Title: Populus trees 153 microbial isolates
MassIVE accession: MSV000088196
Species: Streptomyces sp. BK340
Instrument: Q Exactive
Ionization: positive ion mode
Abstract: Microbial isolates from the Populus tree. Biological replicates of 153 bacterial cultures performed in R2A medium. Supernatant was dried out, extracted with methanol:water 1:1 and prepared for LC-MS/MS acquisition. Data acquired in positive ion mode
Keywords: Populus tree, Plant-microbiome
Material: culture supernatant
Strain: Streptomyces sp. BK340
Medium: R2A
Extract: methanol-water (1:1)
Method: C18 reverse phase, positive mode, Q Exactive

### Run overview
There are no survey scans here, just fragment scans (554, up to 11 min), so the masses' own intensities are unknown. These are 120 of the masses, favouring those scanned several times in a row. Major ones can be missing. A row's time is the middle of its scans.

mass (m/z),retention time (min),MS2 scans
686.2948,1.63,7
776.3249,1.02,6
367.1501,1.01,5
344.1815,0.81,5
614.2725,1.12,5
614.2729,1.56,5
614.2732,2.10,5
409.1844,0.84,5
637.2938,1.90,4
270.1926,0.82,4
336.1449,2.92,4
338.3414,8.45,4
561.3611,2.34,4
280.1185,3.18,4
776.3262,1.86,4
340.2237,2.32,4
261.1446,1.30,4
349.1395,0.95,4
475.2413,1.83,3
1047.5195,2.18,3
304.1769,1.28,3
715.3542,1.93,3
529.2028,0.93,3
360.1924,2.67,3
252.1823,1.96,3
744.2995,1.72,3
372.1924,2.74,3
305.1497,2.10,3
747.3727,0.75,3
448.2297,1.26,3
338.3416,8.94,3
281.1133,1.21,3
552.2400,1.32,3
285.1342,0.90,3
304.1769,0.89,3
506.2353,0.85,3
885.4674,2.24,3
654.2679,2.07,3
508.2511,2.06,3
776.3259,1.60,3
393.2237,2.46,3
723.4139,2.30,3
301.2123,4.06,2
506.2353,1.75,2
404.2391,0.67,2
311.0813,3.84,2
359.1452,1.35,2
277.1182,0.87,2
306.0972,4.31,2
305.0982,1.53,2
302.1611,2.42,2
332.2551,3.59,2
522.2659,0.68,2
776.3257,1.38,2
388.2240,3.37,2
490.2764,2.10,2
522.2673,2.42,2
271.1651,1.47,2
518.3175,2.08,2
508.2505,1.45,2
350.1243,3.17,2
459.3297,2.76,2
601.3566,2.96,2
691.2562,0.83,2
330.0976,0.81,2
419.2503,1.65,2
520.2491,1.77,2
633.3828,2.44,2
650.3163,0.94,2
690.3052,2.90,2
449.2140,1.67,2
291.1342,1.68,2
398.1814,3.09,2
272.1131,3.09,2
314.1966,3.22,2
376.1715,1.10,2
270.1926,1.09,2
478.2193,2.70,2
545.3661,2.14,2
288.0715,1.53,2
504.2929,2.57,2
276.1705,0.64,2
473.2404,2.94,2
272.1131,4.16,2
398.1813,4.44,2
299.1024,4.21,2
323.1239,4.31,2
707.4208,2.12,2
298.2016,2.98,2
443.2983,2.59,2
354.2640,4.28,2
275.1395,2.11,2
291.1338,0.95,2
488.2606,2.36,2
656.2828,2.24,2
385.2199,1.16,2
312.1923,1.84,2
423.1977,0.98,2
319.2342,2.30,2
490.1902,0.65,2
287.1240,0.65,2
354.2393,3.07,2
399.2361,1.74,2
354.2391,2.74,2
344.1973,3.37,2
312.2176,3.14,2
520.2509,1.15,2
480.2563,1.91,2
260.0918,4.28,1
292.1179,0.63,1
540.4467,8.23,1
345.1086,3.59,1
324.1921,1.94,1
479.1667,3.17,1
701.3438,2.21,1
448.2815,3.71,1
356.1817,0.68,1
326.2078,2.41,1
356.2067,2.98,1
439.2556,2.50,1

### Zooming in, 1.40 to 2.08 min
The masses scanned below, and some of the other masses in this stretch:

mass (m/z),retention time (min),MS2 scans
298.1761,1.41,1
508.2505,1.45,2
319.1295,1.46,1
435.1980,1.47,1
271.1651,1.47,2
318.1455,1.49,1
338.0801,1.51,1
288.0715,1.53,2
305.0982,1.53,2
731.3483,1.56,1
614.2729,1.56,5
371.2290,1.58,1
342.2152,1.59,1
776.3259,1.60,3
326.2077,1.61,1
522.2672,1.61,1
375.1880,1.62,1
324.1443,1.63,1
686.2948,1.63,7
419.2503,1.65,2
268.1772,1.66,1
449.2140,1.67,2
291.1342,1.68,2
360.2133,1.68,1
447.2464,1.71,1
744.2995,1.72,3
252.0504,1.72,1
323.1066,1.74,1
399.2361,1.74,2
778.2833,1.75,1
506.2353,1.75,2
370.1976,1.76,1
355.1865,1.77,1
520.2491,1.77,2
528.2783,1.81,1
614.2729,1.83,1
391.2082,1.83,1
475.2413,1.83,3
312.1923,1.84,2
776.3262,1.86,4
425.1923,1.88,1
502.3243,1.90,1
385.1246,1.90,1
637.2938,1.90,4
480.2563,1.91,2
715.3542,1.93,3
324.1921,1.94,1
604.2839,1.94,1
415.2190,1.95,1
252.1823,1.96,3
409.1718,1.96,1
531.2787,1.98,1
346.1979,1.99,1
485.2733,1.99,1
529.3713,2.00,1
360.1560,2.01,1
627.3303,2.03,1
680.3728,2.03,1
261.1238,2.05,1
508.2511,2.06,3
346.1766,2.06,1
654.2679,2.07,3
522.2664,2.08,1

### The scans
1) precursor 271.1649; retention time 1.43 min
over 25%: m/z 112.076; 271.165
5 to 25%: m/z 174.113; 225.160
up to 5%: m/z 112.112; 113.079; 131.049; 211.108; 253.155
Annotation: C13H23N2O4+; most likely C13H22N2O4 as [M+H]+. No structure assigned. Confidence 0.98.
Annotated peaks: m/z 271.165 precursor | m/z 253.155 C13H21N2O3+ | m/z 225.160 C12H21N2O2+ | m/z 211.108 C10H15N2O3+ | m/z 174.113 C8H16NO3+ | m/z 112.076 C6H10NO+

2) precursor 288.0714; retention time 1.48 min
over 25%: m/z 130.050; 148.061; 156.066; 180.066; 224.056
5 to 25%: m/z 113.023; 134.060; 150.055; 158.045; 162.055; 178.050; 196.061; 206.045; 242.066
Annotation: Ion formula C11H14NO8+; adduct and structure open. Confidence 1.00. Class: Carboxylic acids and derivatives.
Annotated peaks: m/z 242.066 C10H12NO6+ | m/z 224.056 C10H10NO5+ | m/z 206.045 C10H8NO4+ | m/z 196.061 C9H10NO4+ | m/z 180.066 C9H10NO3+ | m/z 178.050 C9H8NO3+ | m/z 162.055 C9H8NO2+ | m/z 158.045 C6H8NO4+ | m/z 156.066 C7H10NO3+ | m/z 150.055 C8H8NO2+ | m/z 148.061 C5H10NO4+ | m/z 134.060 C8H8NO+ | m/z 130.050 C5H8NO3+ | m/z 113.023 C5H5O3+

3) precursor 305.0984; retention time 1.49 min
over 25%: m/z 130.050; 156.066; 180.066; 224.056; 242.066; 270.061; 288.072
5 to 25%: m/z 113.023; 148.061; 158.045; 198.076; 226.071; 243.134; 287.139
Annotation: C11H17N2O8+; most likely C11H13NO8 as [M+NH4]+. No structure assigned. Confidence 0.94. Class: Carboxylic acids and derivatives.
Annotated peaks: m/z 288.072 C11H14NO8+ | m/z 270.061 C11H12NO7+ | m/z 242.066 C10H12NO6+ | m/z 226.071 C10H12NO5+ | m/z 224.056 C10H10NO5+ | m/z 198.076 C9H12NO4+ | m/z 180.066 C9H10NO3+ | m/z 158.045 C6H8NO4+ | m/z 156.066 C7H10NO3+ | m/z 148.061 C5H10NO4+ | m/z 130.050 C5H8NO3+ | m/z 113.023 C5H5O3+

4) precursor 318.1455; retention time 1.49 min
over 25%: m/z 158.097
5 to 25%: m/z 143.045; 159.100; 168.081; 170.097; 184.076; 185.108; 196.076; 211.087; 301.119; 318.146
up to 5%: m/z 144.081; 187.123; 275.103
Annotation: C16H20N3O4+; most likely C16H19N3O4 as [M+H]+. No structure assigned. Confidence 1.00.
Annotated peaks: m/z 318.146 precursor | m/z 301.119 C16H17N2O4+ | m/z 275.103 C14H15N2O4+ | m/z 211.087 C13H11N2O+ | m/z 196.076 C13H10NO+ | m/z 187.123 C12H15N2+ | m/z 185.108 C12H13N2+ | m/z 184.076 C12H10NO+ | m/z 170.097 C12H12N+ | m/z 168.081 C12H10N+ | m/z 158.097 C11H12N+ | m/z 144.081 C10H10N+ | m/z 143.045 C5H7N2O3+
Chance of each structure for C16H19N3O4 [M+H]+: CC1NC(C(=O)NC(CO)C(=O)O)Cc2c1[nH]c1ccccc21 (in silico) (14%) | something else (86%)

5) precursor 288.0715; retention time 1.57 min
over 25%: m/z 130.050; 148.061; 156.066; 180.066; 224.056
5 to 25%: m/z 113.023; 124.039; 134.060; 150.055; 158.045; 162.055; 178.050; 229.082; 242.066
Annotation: Appears at about the same time as scan 3, and the two masses fit one molecule, C11H13NO8, as [M+NH4]+ there and [M+H]+ here. So this ion is probably C11H14NO8+.
Annotated peaks: m/z 242.066 C10H12NO6+ | m/z 224.056 C10H10NO5+ | m/z 180.066 C9H10NO3+ | m/z 178.050 C9H8NO3+ | m/z 162.055 C9H8NO2+ | m/z 158.045 C6H8NO4+ | m/z 156.066 C7H10NO3+ | m/z 150.055 C8H8NO2+ | m/z 148.061 C5H10NO4+ | m/z 134.060 C8H8NO+ | m/z 130.050 C5H8NO3+ | m/z 124.039 C6H6NO2+ | m/z 113.023 C5H5O3+

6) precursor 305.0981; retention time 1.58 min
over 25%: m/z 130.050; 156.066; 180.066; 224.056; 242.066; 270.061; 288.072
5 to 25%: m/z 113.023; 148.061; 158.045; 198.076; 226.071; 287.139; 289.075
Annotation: C11H17N2O8+; most likely C11H13NO8 as [M+NH4]+. No structure assigned. Confidence 0.94. Class: Carboxylic acids and derivatives.
Annotated peaks: m/z 288.072 C11H14NO8+ | m/z 270.061 C11H12NO7+ | m/z 242.066 C10H12NO6+ | m/z 226.071 C10H12NO5+ | m/z 224.056 C10H10NO5+ | m/z 198.076 C9H12NO4+ | m/z 180.066 C9H10NO3+ | m/z 158.045 C6H8NO4+ | m/z 156.066 C7H10NO3+ | m/z 148.061 C5H10NO4+ | m/z 130.050 C5H8NO3+ | m/z 113.023 C5H5O3+

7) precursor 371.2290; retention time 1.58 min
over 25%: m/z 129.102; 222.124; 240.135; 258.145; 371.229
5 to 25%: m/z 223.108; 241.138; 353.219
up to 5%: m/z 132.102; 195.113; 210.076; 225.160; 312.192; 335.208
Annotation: Ion formula C17H31N4O5+; adduct and structure open. Confidence 1.00.
Annotated peaks: m/z 371.229 precursor | m/z 353.219 C17H29N4O4+ | m/z 335.208 C17H27N4O3+ | m/z 312.192 C15H26N3O4+ | m/z 258.145 C11H20N3O4+ | m/z 240.135 C11H18N3O3+ | m/z 223.108 C11H15N2O3+ | m/z 222.124 C11H16N3O2+ | m/z 210.076 C10H12NO4+ | m/z 195.113 C10H15N2O2+ | m/z 132.102 C6H14NO2+ | m/z 129.102 C6H13N2O+

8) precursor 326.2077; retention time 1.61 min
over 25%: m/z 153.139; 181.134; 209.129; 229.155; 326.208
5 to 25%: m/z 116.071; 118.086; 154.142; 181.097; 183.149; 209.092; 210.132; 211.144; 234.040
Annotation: C16H28N3O4+; most likely C16H27N3O4 as [M+H]+. No structure assigned. Confidence 1.00.
Annotated peaks: m/z 326.208 precursor | m/z 229.155 C11H21N2O3+ | m/z 211.144 C11H19N2O2+ | m/z 209.129 C11H17N2O2+ | m/z 209.092 C10H13N2O3+ | m/z 183.149 C10H19N2O+ | m/z 181.134 C10H17N2O+ | m/z 181.097 C9H13N2O2+ | m/z 153.139 C9H17N2+ | m/z 118.086 C5H12NO2+ | m/z 116.071 C5H10NO2+

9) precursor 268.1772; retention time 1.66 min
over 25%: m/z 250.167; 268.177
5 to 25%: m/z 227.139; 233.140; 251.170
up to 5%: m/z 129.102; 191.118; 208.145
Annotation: Best ion formula, uncertain: C12H22N5O2+. Confidence 0.68.
Annotated peaks: m/z 268.177 precursor | m/z 250.167 C12H20N5O+ | m/z 233.140 C12H17N4O+

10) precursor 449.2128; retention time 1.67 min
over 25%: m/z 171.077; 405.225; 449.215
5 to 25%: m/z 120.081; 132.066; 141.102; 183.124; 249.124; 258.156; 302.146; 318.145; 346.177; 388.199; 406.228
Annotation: C20H29N6O6+; most likely C20H28N6O6 as [M+H]+. No structure assigned. Confidence 0.93.
Annotated peaks: m/z 449.215 precursor | m/z 405.225 C19H29N6O4+ | m/z 388.199 C19H26N5O4+ | m/z 346.177 C18H24N3O4+ | m/z 318.145 C16H20N3O4+ | m/z 302.146 C11H20N5O5+ | m/z 258.156 C10H20N5O3+ | m/z 249.124 C13H17N2O3+ | m/z 183.124 C8H15N4O+ | m/z 171.077 C7H11N2O3+ | m/z 141.102 C7H13N2O+ | m/z 132.066 C5H10NO3+ | m/z 120.081 C8H10N+

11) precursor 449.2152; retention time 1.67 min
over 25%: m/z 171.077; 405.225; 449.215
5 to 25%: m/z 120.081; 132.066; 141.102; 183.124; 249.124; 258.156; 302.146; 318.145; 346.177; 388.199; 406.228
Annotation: C20H29N6O6+; most likely C20H28N6O6 as [M+H]+. No structure assigned. Confidence 0.94.
Annotated peaks: m/z 449.215 precursor | m/z 405.225 C19H29N6O4+ | m/z 388.199 C19H26N5O4+ | m/z 346.177 C18H24N3O4+ | m/z 318.145 C16H20N3O4+ | m/z 302.146 C11H20N5O5+ | m/z 258.156 C10H20N5O3+ | m/z 249.124 C13H17N2O3+ | m/z 183.124 C8H15N4O+ | m/z 171.077 C7H11N2O3+ | m/z 141.102 C7H13N2O+ | m/z 132.066 C5H10NO3+ | m/z 120.081 C8H10N+

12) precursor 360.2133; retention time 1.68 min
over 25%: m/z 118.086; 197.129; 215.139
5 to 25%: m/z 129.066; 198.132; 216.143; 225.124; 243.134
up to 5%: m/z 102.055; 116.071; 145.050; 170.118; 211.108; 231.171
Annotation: C16H30N3O6+; most likely C16H29N3O6 as [M+H]+. No structure assigned. Confidence 1.00.
Annotated peaks: m/z 243.134 C11H19N2O4+ | m/z 231.171 C11H23N2O3+ | m/z 225.124 C11H17N2O3+ | m/z 215.139 C10H19N2O3+ | m/z 197.129 C10H17N2O2+ | m/z 145.050 C6H9O4+ | m/z 129.066 C5H9N2O2+ | m/z 118.086 C5H12NO2+
Chance of each structure for C16H29N3O6 [M+H]+: Glu-Leu-Val, CC(C)CC(NC(=O)C(N)CCC(=O)O)C(=O)NC(C(=O)O)C(C)C (20%) | Glu-Ile-Val, CCC(C)C(NC(=O)C(N)CCC(=O)O)C(=O)NC(C(=O)O)C(C)C (7%) | something else (73%)

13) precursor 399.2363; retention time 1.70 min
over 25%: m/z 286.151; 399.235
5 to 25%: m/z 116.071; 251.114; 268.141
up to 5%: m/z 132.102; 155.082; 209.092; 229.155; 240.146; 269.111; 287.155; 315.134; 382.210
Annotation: C17H31N6O5+; most likely C17H30N6O5 as [M+H]+. No structure assigned. Confidence 0.95.
Annotated peaks: m/z 399.235 precursor | m/z 286.151 C11H20N5O4+ | m/z 268.141 C11H18N5O3+ | m/z 251.114 C11H15N4O3+ | m/z 209.092 C10H13N2O3+ | m/z 116.071 C5H10NO2+

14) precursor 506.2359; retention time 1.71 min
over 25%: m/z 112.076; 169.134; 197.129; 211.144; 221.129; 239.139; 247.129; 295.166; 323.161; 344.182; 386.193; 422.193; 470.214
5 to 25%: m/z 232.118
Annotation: C21H36N3O11+; most likely C21H35N3O11 as [M+H]+. No structure assigned. Confidence 0.90.
Annotated peaks: m/z 470.214 C21H32N3O9+ | m/z 422.193 C20H28N3O7+ | m/z 386.193 C17H28N3O7+ | m/z 344.182 C15H26N3O6+ | m/z 323.161 C16H23N2O5+ | m/z 295.166 C15H23N2O4+ | m/z 247.129 C10H19N2O5+ | m/z 239.139 C12H19N2O3+ | m/z 232.118 C10H18NO5+ | m/z 221.129 C12H17N2O2+ | m/z 211.144 C11H19N2O2+ | m/z 197.129 C10H17N2O2+ | m/z 169.134 C9H17N2O+ | m/z 112.076 C6H10NO+

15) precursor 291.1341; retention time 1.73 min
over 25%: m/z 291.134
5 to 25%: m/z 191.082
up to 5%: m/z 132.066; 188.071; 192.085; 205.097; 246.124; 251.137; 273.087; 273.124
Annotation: Best ion formula, uncertain: C15H19N2O4+. Confidence 0.57.
Annotated peaks: m/z 291.134 precursor | m/z 273.124 C15H17N2O3+ | m/z 205.097 C11H13N2O2+ | m/z 191.082 C10H11N2O2+ | m/z 188.071 C11H10NO2+ | m/z 132.066 C5H10NO3+

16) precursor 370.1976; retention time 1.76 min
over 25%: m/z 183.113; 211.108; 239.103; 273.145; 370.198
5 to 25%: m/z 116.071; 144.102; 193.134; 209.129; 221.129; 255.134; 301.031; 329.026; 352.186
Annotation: C17H28N3O6+; most likely C17H27N3O6 as [M+H]+. No structure assigned. Confidence 0.94.
Annotated peaks: m/z 370.198 precursor | m/z 352.186 C17H26N3O5+ | m/z 273.145 C12H21N2O5+ | m/z 255.134 C12H19N2O4+ | m/z 239.103 C11H15N2O4+ | m/z 221.129 C12H17N2O2+ | m/z 211.108 C10H15N2O3+ | m/z 209.129 C11H17N2O2+ | m/z 193.134 C11H17N2O+ | m/z 183.113 C9H15N2O2+ | m/z 144.102 C7H14NO2+ | m/z 116.071 C5H10NO2+

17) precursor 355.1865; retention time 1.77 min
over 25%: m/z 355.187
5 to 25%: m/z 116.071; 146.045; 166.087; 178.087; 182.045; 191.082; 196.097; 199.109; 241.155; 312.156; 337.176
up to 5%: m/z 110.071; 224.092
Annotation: Ion formula C17H27N2O6+; adduct and structure open. Possibly formed in the source. Confidence 0.96.
Annotated peaks: m/z 355.187 precursor | m/z 337.176 C17H25N2O5+ | m/z 312.156 C16H24O6+• | m/z 241.155 C12H21N2O3+ | m/z 224.092 C11H14NO4+ | m/z 199.109 C9H15N2O3+ | m/z 196.097 C10H14NO3+ | m/z 191.082 C10H11N2O2+ | m/z 182.045 C8H8NO4+ | m/z 178.087 C10H12NO2+ | m/z 166.087 C9H12NO2+ | m/z 146.045 C5H8NO4+ | m/z 116.071 C5H10NO2+

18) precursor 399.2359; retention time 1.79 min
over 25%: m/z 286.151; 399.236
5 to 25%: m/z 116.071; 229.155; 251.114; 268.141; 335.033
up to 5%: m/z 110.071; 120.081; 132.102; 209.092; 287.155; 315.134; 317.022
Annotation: C17H31N6O5+; most likely C17H30N6O5 as [M+H]+. No structure assigned. Confidence 0.94.
Annotated peaks: m/z 399.236 precursor | m/z 286.151 C11H20N5O4+ | m/z 268.141 C11H18N5O3+ | m/z 251.114 C11H15N4O3+ | m/z 229.155 C11H21N2O3+ | m/z 209.092 C10H13N2O3+ | m/z 132.102 C6H14NO2+ | m/z 116.071 C5H10NO2+ | m/z 110.071 C5H8N3+

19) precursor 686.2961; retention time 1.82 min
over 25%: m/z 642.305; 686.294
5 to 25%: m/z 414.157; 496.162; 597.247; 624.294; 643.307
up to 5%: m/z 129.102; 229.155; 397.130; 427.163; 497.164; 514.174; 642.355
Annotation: Formula C32H40FN7O9 ([M+H]+), rings plus double bonds: 16. No structure assigned.
Annotated peaks: m/z 686.294 precursor | m/z 642.305 C31H41FN7O7+ | m/z 624.294 C31H39FN7O6+ | m/z 514.174 C24H25FN5O7+ | m/z 229.155 C11H21N2O3+ | m/z 129.102 C6H13N2O+

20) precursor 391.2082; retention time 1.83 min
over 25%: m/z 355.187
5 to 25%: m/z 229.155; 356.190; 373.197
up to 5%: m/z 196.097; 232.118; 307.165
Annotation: C17H31N2O8+; most likely C17H30N2O8 as [M+H]+. No structure assigned. Confidence 0.98.
Annotated peaks: m/z 373.197 C17H29N2O7+ | m/z 355.187 C17H27N2O6+ | m/z 229.155 C11H21N2O3+
Chance of each structure for C17H30N2O8 [M+H]+: CC(C)CC(NC(=O)C1CCCN1CC(=O)C(O)C(O)C(O)CO)C(=O)O (in silico) (11%) | CCC(C)C(NC(=O)C1CCCN1CC(=O)C(O)C(O)C(O)CO)C(=O)O (in silico) (3%) | something else (86%)

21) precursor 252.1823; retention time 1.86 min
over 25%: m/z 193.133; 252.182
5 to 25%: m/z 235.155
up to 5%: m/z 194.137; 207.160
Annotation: C12H22N5O+; most likely C12H21N5O as [M+H]+. No structure assigned. Confidence 0.98.
Annotated peaks: m/z 252.182 precursor | m/z 235.155 C12H19N4O+ | m/z 193.133 C11H17N2O+
Chance of each structure for C12H21N5O [M+H]+: Arglecin, CC(C)Cc1ncc(CCCNC(=N)N)[nH]c1=O (21%) | CC(C)C1C(=O)C(CCCNC(=N)N)=NC=C1N (8%) | C=C1NC(CCCN=C(N)N)C(=O)N2CCCC12 (in silico) (3%) | something else (68%)

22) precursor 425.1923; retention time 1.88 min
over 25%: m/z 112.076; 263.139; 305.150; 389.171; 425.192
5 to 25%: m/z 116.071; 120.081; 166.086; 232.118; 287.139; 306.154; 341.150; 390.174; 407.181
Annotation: C20H29N2O8+; most likely C20H28N2O8 as [M+H]+. No structure assigned. Confidence 0.99.
Annotated peaks: m/z 425.192 precursor | m/z 407.181 C20H27N2O7+ | m/z 389.171 C20H25N2O6+ | m/z 341.150 C19H21N2O4+ | m/z 305.150 C16H21N2O4+ | m/z 287.139 C16H19N2O3+ | m/z 263.139 C14H19N2O3+ | m/z 232.118 C10H18NO5+ | m/z 166.086 C9H12NO2+ | m/z 120.081 C8H10N+ | m/z 116.071 C5H10NO2+ | m/z 112.076 C6H10NO+

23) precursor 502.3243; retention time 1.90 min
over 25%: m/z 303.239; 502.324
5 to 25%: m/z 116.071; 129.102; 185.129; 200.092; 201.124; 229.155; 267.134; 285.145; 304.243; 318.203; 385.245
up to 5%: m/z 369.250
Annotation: C23H44N5O7+; most likely C23H43N5O7 as [M+H]+. No structure assigned. Confidence 0.97.
Annotated peaks: m/z 502.324 precursor | m/z 385.245 C18H33N4O5+ | m/z 369.250 C18H33N4O4+ | m/z 318.203 C14H28N3O5+ | m/z 303.239 C14H31N4O3+ | m/z 285.145 C13H21N2O5+ | m/z 267.134 C13H19N2O4+ | m/z 229.155 C11H21N2O3+ | m/z 201.124 C9H17N2O3+ | m/z 200.092 C9H14NO4+ | m/z 185.129 C9H17N2O2+ | m/z 129.102 C6H13N2O+ | m/z 116.071 C5H10NO2+

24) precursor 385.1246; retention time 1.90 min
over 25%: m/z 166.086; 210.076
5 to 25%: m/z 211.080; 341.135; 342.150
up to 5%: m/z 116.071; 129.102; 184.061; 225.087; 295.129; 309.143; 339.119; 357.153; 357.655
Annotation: C16H21N2O9+; most likely C16H20N2O9 as [M+H]+. No structure assigned. Confidence 0.87.
Annotated peaks: m/z 341.135 C15H21N2O7+ | m/z 295.129 C14H19N2O5+ | m/z 210.076 C10H12NO4+ | m/z 166.086 C9H12NO2+

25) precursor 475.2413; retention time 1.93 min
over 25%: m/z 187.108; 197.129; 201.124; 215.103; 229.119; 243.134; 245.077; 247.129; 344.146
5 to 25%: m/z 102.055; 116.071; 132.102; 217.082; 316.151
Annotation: C20H35N4O9+; most likely C20H34N4O9 as [M+H]+. No structure assigned. Confidence 0.97.
Annotated peaks: m/z 344.146 C14H22N3O7+ | m/z 316.151 C13H22N3O6+ | m/z 247.129 C10H19N2O5+ | m/z 245.077 C9H13N2O6+ | m/z 243.134 C11H19N2O4+ | m/z 229.119 C10H17N2O4+ | m/z 217.082 C8H13N2O5+ | m/z 215.103 C9H15N2O4+ | m/z 201.124 C9H17N2O3+ | m/z 197.129 C10H17N2O2+ | m/z 187.108 C8H15N2O3+ | m/z 132.102 C6H14NO2+ | m/z 116.071 C5H10NO2+ | m/z 102.055 C4H8NO2+

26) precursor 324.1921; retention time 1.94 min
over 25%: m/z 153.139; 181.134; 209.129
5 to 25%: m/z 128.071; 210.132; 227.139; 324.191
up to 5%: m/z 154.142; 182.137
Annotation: C16H26N3O4+; most likely C16H25N3O4 as [M+H]+. No structure assigned. Confidence 0.98.
Annotated peaks: m/z 324.191 precursor | m/z 227.139 C11H19N2O3+ | m/z 209.129 C11H17N2O2+ | m/z 181.134 C10H17N2O+ | m/z 153.139 C9H17N2+ | m/z 128.071 C6H10NO2+

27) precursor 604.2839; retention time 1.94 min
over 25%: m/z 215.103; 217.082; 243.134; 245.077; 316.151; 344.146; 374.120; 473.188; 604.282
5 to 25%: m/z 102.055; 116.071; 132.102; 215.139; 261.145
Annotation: C25H42N5O12+; most likely C25H41N5O12 as [M+H]+. No structure assigned. Confidence 0.97.
Annotated peaks: m/z 604.282 precursor | m/z 473.188 C19H29N4O10+ | m/z 374.120 C14H20N3O9+ | m/z 344.146 C14H22N3O7+ | m/z 316.151 C13H22N3O6+ | m/z 261.145 C11H21N2O5+ | m/z 245.077 C9H13N2O6+ | m/z 243.134 C11H19N2O4+ | m/z 217.082 C8H13N2O5+ | m/z 215.139 C10H19N2O3+ | m/z 215.103 C9H15N2O4+ | m/z 132.102 C6H14NO2+ | m/z 116.071 C5H10NO2+ | m/z 102.055 C4H8NO2+

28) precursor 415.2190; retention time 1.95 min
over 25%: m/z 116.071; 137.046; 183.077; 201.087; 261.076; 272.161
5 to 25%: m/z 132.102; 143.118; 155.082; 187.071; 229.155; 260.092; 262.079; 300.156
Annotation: Best ion formula, uncertain: C18H31N4O7+. Confidence 0.57.
Annotated peaks: m/z 300.156 C13H22N3O5+ | m/z 272.161 C12H22N3O4+ | m/z 262.079 C9H14N2O7+• | m/z 229.155 C11H21N2O3+ | m/z 201.087 C8H13N2O4+ | m/z 187.071 C7H11N2O4+ | m/z 183.077 C8H11N2O3+ | m/z 155.082 C7H11N2O2+ | m/z 143.118 C7H15N2O+ | m/z 137.046 C5H5N4O+ | m/z 132.102 C6H14NO2+ | m/z 116.071 C5H10NO2+

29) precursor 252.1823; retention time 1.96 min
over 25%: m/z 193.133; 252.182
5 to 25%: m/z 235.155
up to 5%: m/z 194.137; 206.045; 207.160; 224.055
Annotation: Ion formula C12H22N5O+; adduct and structure open. Confidence 0.99.
Annotated peaks: m/z 252.182 precursor | m/z 235.155 C12H19N4O+ | m/z 207.160 C11H19N4+ | m/z 193.133 C11H17N2O+

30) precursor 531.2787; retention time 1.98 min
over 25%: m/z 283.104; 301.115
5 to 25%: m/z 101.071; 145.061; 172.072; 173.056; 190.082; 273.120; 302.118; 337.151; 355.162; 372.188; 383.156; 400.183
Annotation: C22H39N6O9+; most likely C22H38N6O9 as [M+H]+. No structure assigned. Confidence 0.93.
Annotated peaks: m/z 400.183 C16H26N5O7+ | m/z 383.156 C16H23N4O7+ | m/z 372.188 C15H26N5O6+ | m/z 355.162 C15H23N4O6+ | m/z 301.115 C11H17N4O6+ | m/z 283.104 C11H15N4O5+ | m/z 273.120 C10H17N4O5+ | m/z 190.082 C6H12N3O4+ | m/z 173.056 C6H9N2O4+ | m/z 172.072 C6H10N3O3+ | m/z 145.061 C5H9N2O3+ | m/z 101.071 C4H9N2O+

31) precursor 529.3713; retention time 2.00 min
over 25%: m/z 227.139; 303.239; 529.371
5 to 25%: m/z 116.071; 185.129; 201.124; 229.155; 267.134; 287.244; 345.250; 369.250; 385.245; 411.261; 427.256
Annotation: C25H49N6O6+; most likely C25H48N6O6 as [M+H]+. No structure assigned. Confidence 0.98.
Annotated peaks: m/z 529.371 precursor | m/z 427.256 C20H35N4O6+ | m/z 411.261 C20H35N4O5+ | m/z 385.245 C18H33N4O5+ | m/z 369.250 C18H33N4O4+ | m/z 345.250 C16H33N4O4+ | m/z 303.239 C14H31N4O3+ | m/z 287.244 C14H31N4O2+ | m/z 267.134 C13H19N2O4+ | m/z 229.155 C11H21N2O3+ | m/z 227.139 C11H19N2O3+ | m/z 201.124 C9H17N2O3+ | m/z 185.129 C9H17N2O2+ | m/z 116.071 C5H10NO2+
Chance of each structure for C25H48N6O6 [M+H]+: CC(=O)NCCCCCNC(=O)CCC(=O)NCCCCCNC(=O)CCC(=O)N(O)CCCCCN (in silico) (5%) | CC(=O)NCCCCCNC(=O)CCC(=O)N(O)CCCCCNC(=O)CCC(=O)NCCCCCN (in silico) (4%) | CC(=O)NCCCCCNC(=O)CCC(=O)NCCCCCNC(=O)CCC(=O)NCCCCCNO (3%) | something else (88%)

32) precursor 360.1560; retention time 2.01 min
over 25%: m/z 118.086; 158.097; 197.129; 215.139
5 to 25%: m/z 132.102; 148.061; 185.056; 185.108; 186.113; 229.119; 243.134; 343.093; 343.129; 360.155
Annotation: C18H22N3O5+; most likely C18H21N3O5 as [M+H]+. No structure assigned. Confidence 0.98.
Annotated peaks: m/z 360.155 precursor | m/z 343.129 C18H19N2O5+ | m/z 229.119 C10H17N2O4+ | m/z 197.129 C10H17N2O2+ | m/z 186.113 C9H16NO3+ | m/z 185.108 C12H13N2+ | m/z 185.056 C7H9N2O4+ | m/z 158.097 C11H12N+ | m/z 148.061 C5H10NO4+ | m/z 132.102 C6H14NO2+ | m/z 118.086 C5H12NO2+
Chance of each structure for C18H21N3O5 [M+H]+: CC1NC(C(=O)NC(CCC(=O)O)C(=O)O)Cc2c1[nH]c1ccccc21 (in silico) (17%) | something else (83%)

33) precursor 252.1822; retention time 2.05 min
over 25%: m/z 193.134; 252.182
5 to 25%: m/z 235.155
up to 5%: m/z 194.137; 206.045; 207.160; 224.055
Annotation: C12H22N5O+; most likely C12H21N5O as [M+H]+. No structure assigned. Confidence 0.98.
Annotated peaks: m/z 252.182 precursor | m/z 235.155 C12H19N4O+ | m/z 207.160 C11H19N4+ | m/z 193.134 C11H17N2O+
Chance of each structure for C12H21N5O [M+H]+: Arglecin, CC(C)Cc1ncc(CCCNC(=N)N)[nH]c1=O (21%) | CC(C)C1C(=O)C(CCCNC(=N)N)=NC=C1N (8%) | C=C1NC(CCCN=C(N)N)C(=O)N2CCCC12 (in silico) (3%) | something else (68%)

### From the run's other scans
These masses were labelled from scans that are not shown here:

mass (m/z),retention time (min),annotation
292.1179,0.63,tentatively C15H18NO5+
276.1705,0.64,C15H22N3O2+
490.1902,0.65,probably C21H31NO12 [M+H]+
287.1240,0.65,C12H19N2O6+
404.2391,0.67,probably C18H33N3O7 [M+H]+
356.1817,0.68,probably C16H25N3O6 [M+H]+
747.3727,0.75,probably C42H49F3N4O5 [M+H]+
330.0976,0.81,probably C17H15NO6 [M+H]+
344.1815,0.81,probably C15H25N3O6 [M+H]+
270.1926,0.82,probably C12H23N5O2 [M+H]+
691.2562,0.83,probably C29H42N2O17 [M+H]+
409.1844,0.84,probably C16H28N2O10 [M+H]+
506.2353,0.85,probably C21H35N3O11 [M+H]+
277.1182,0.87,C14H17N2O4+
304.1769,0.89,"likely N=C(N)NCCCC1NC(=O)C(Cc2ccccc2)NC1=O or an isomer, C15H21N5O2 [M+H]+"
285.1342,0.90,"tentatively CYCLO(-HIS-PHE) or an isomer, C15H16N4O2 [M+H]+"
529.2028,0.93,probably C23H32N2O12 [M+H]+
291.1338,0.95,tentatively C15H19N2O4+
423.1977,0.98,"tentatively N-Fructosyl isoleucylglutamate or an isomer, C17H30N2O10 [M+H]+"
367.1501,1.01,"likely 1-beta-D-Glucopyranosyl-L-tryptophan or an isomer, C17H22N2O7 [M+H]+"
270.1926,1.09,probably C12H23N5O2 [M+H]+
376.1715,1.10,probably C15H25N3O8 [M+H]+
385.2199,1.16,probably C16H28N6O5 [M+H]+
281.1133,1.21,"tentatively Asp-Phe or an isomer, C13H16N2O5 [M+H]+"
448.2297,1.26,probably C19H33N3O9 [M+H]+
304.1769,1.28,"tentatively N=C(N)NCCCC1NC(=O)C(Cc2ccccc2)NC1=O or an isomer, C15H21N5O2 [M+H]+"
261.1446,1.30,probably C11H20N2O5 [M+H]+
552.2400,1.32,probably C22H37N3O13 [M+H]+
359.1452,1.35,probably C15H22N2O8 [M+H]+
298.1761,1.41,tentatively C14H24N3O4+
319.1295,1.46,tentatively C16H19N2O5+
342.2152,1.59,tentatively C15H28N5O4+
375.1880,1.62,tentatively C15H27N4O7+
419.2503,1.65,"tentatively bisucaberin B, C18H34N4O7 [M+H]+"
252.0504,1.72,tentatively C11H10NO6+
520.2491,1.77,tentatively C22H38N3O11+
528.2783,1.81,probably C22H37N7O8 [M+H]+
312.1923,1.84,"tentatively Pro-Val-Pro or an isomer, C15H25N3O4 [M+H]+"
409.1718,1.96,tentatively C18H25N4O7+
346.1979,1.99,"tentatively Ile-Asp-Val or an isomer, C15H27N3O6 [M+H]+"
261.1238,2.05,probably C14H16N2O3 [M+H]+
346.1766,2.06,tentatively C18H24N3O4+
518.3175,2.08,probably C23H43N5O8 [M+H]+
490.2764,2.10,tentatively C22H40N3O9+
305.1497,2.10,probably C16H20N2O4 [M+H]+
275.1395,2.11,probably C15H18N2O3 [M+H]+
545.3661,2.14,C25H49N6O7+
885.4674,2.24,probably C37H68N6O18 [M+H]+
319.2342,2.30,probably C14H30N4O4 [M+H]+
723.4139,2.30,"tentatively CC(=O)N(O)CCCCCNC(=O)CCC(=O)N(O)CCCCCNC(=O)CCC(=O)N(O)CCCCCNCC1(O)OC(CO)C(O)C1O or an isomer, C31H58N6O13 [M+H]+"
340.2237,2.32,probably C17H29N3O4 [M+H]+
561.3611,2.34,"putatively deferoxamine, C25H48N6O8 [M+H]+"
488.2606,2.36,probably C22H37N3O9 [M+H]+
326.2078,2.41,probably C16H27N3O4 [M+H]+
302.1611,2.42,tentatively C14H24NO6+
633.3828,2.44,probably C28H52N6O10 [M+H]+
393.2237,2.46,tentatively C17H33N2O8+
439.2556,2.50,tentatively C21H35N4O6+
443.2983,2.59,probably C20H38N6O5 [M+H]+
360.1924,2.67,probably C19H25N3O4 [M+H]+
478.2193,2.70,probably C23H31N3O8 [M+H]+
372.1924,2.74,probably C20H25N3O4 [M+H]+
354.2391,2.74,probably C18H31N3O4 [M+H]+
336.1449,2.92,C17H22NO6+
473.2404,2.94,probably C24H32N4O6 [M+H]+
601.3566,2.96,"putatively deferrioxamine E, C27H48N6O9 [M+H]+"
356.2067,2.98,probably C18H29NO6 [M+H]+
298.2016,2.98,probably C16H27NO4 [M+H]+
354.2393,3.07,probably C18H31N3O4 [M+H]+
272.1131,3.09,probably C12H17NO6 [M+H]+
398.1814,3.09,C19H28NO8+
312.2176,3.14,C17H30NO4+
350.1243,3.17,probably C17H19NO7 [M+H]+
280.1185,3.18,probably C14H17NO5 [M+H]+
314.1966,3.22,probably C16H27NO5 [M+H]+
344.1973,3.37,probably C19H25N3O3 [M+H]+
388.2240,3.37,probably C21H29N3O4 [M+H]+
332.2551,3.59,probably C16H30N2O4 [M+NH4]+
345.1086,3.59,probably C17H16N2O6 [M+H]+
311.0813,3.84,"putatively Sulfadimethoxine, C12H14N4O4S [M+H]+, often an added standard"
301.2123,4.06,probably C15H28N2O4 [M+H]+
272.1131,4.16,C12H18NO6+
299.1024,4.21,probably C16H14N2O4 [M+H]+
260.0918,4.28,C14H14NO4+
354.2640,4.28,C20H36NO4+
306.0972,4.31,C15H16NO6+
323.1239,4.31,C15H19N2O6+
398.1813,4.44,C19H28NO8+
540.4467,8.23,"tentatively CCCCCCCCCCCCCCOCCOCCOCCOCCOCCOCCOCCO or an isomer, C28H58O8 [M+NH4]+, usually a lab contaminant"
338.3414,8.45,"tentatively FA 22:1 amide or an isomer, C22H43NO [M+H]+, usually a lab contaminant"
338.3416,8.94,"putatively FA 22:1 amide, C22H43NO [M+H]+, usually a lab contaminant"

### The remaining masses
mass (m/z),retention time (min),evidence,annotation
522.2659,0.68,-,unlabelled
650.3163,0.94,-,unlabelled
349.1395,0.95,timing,probably [M+H-H2O]+ of the molecule that gives 367.1501 (likely 1-beta-D-Glucopyranosyl-L-tryptophan or an isomer)
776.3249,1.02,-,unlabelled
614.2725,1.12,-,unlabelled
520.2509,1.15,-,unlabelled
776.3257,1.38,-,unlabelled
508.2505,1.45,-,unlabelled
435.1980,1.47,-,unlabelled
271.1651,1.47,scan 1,probably C13H22N2O4 [M+H]+
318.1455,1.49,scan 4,probably C16H19N3O4 [M+H]+
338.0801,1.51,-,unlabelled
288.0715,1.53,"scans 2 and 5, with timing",probably [M+H]+ of the molecule that gives 305.0982 (C11H13NO8)
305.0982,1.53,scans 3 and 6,probably C11H13NO8 [M+NH4]+
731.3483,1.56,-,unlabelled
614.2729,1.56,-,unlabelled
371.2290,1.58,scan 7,C17H31N4O5+
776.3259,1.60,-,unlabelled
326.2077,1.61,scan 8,probably C16H27N3O4 [M+H]+
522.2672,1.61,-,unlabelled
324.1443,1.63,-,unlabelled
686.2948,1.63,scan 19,probably C32H40FN7O9 [M+H]+
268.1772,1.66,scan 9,tentatively C12H22N5O2+
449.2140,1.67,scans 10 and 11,probably C20H28N6O6 [M+H]+
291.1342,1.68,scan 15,tentatively C15H19N2O4+
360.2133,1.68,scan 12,probably C16H29N3O6 [M+H]+
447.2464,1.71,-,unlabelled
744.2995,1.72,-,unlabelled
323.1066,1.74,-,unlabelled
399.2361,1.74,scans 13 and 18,probably C17H30N6O5 [M+H]+
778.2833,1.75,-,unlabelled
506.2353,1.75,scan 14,probably C21H35N3O11 [M+H]+
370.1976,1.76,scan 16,probably C17H27N3O6 [M+H]+
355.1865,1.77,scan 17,C17H27N2O6+
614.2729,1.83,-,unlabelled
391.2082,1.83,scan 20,probably C17H30N2O8 [M+H]+
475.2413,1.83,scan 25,probably C20H34N4O9 [M+H]+
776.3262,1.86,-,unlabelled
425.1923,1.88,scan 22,probably C20H28N2O8 [M+H]+
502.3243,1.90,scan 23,probably C23H43N5O7 [M+H]+
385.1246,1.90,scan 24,probably C16H20N2O9 [M+H]+
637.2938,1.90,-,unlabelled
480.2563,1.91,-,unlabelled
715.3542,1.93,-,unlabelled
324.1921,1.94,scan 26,probably C16H25N3O4 [M+H]+
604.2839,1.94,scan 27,probably C25H41N5O12 [M+H]+
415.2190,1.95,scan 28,tentatively C18H31N4O7+
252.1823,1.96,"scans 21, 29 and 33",probably C12H21N5O [M+H]+
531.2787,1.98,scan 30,probably C22H38N6O9 [M+H]+
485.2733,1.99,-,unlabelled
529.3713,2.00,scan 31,probably C25H48N6O6 [M+H]+
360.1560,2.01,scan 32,probably C18H21N3O5 [M+H]+
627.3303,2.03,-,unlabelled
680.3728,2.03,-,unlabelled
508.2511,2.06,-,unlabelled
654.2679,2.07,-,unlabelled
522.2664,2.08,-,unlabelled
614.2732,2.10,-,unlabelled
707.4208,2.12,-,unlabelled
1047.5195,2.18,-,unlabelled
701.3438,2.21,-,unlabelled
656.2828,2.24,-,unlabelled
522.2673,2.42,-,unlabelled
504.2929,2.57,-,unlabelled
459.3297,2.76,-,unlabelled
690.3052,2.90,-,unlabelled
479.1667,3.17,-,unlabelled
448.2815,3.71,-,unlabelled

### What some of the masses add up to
- At 1.01 min, 2 masses probably come from one molecule, likely 1-beta-D-Glucopyranosyl-L-tryptophan or an isomer (C17H22N2O7): 367.1501 [M+H]+ and 349.1395 [M+H-H2O]+.
- At 1.53 min, 2 masses probably come from one molecule, C11H13NO8: 305.0982 [M+NH4]+ and 288.0715 [M+H]+.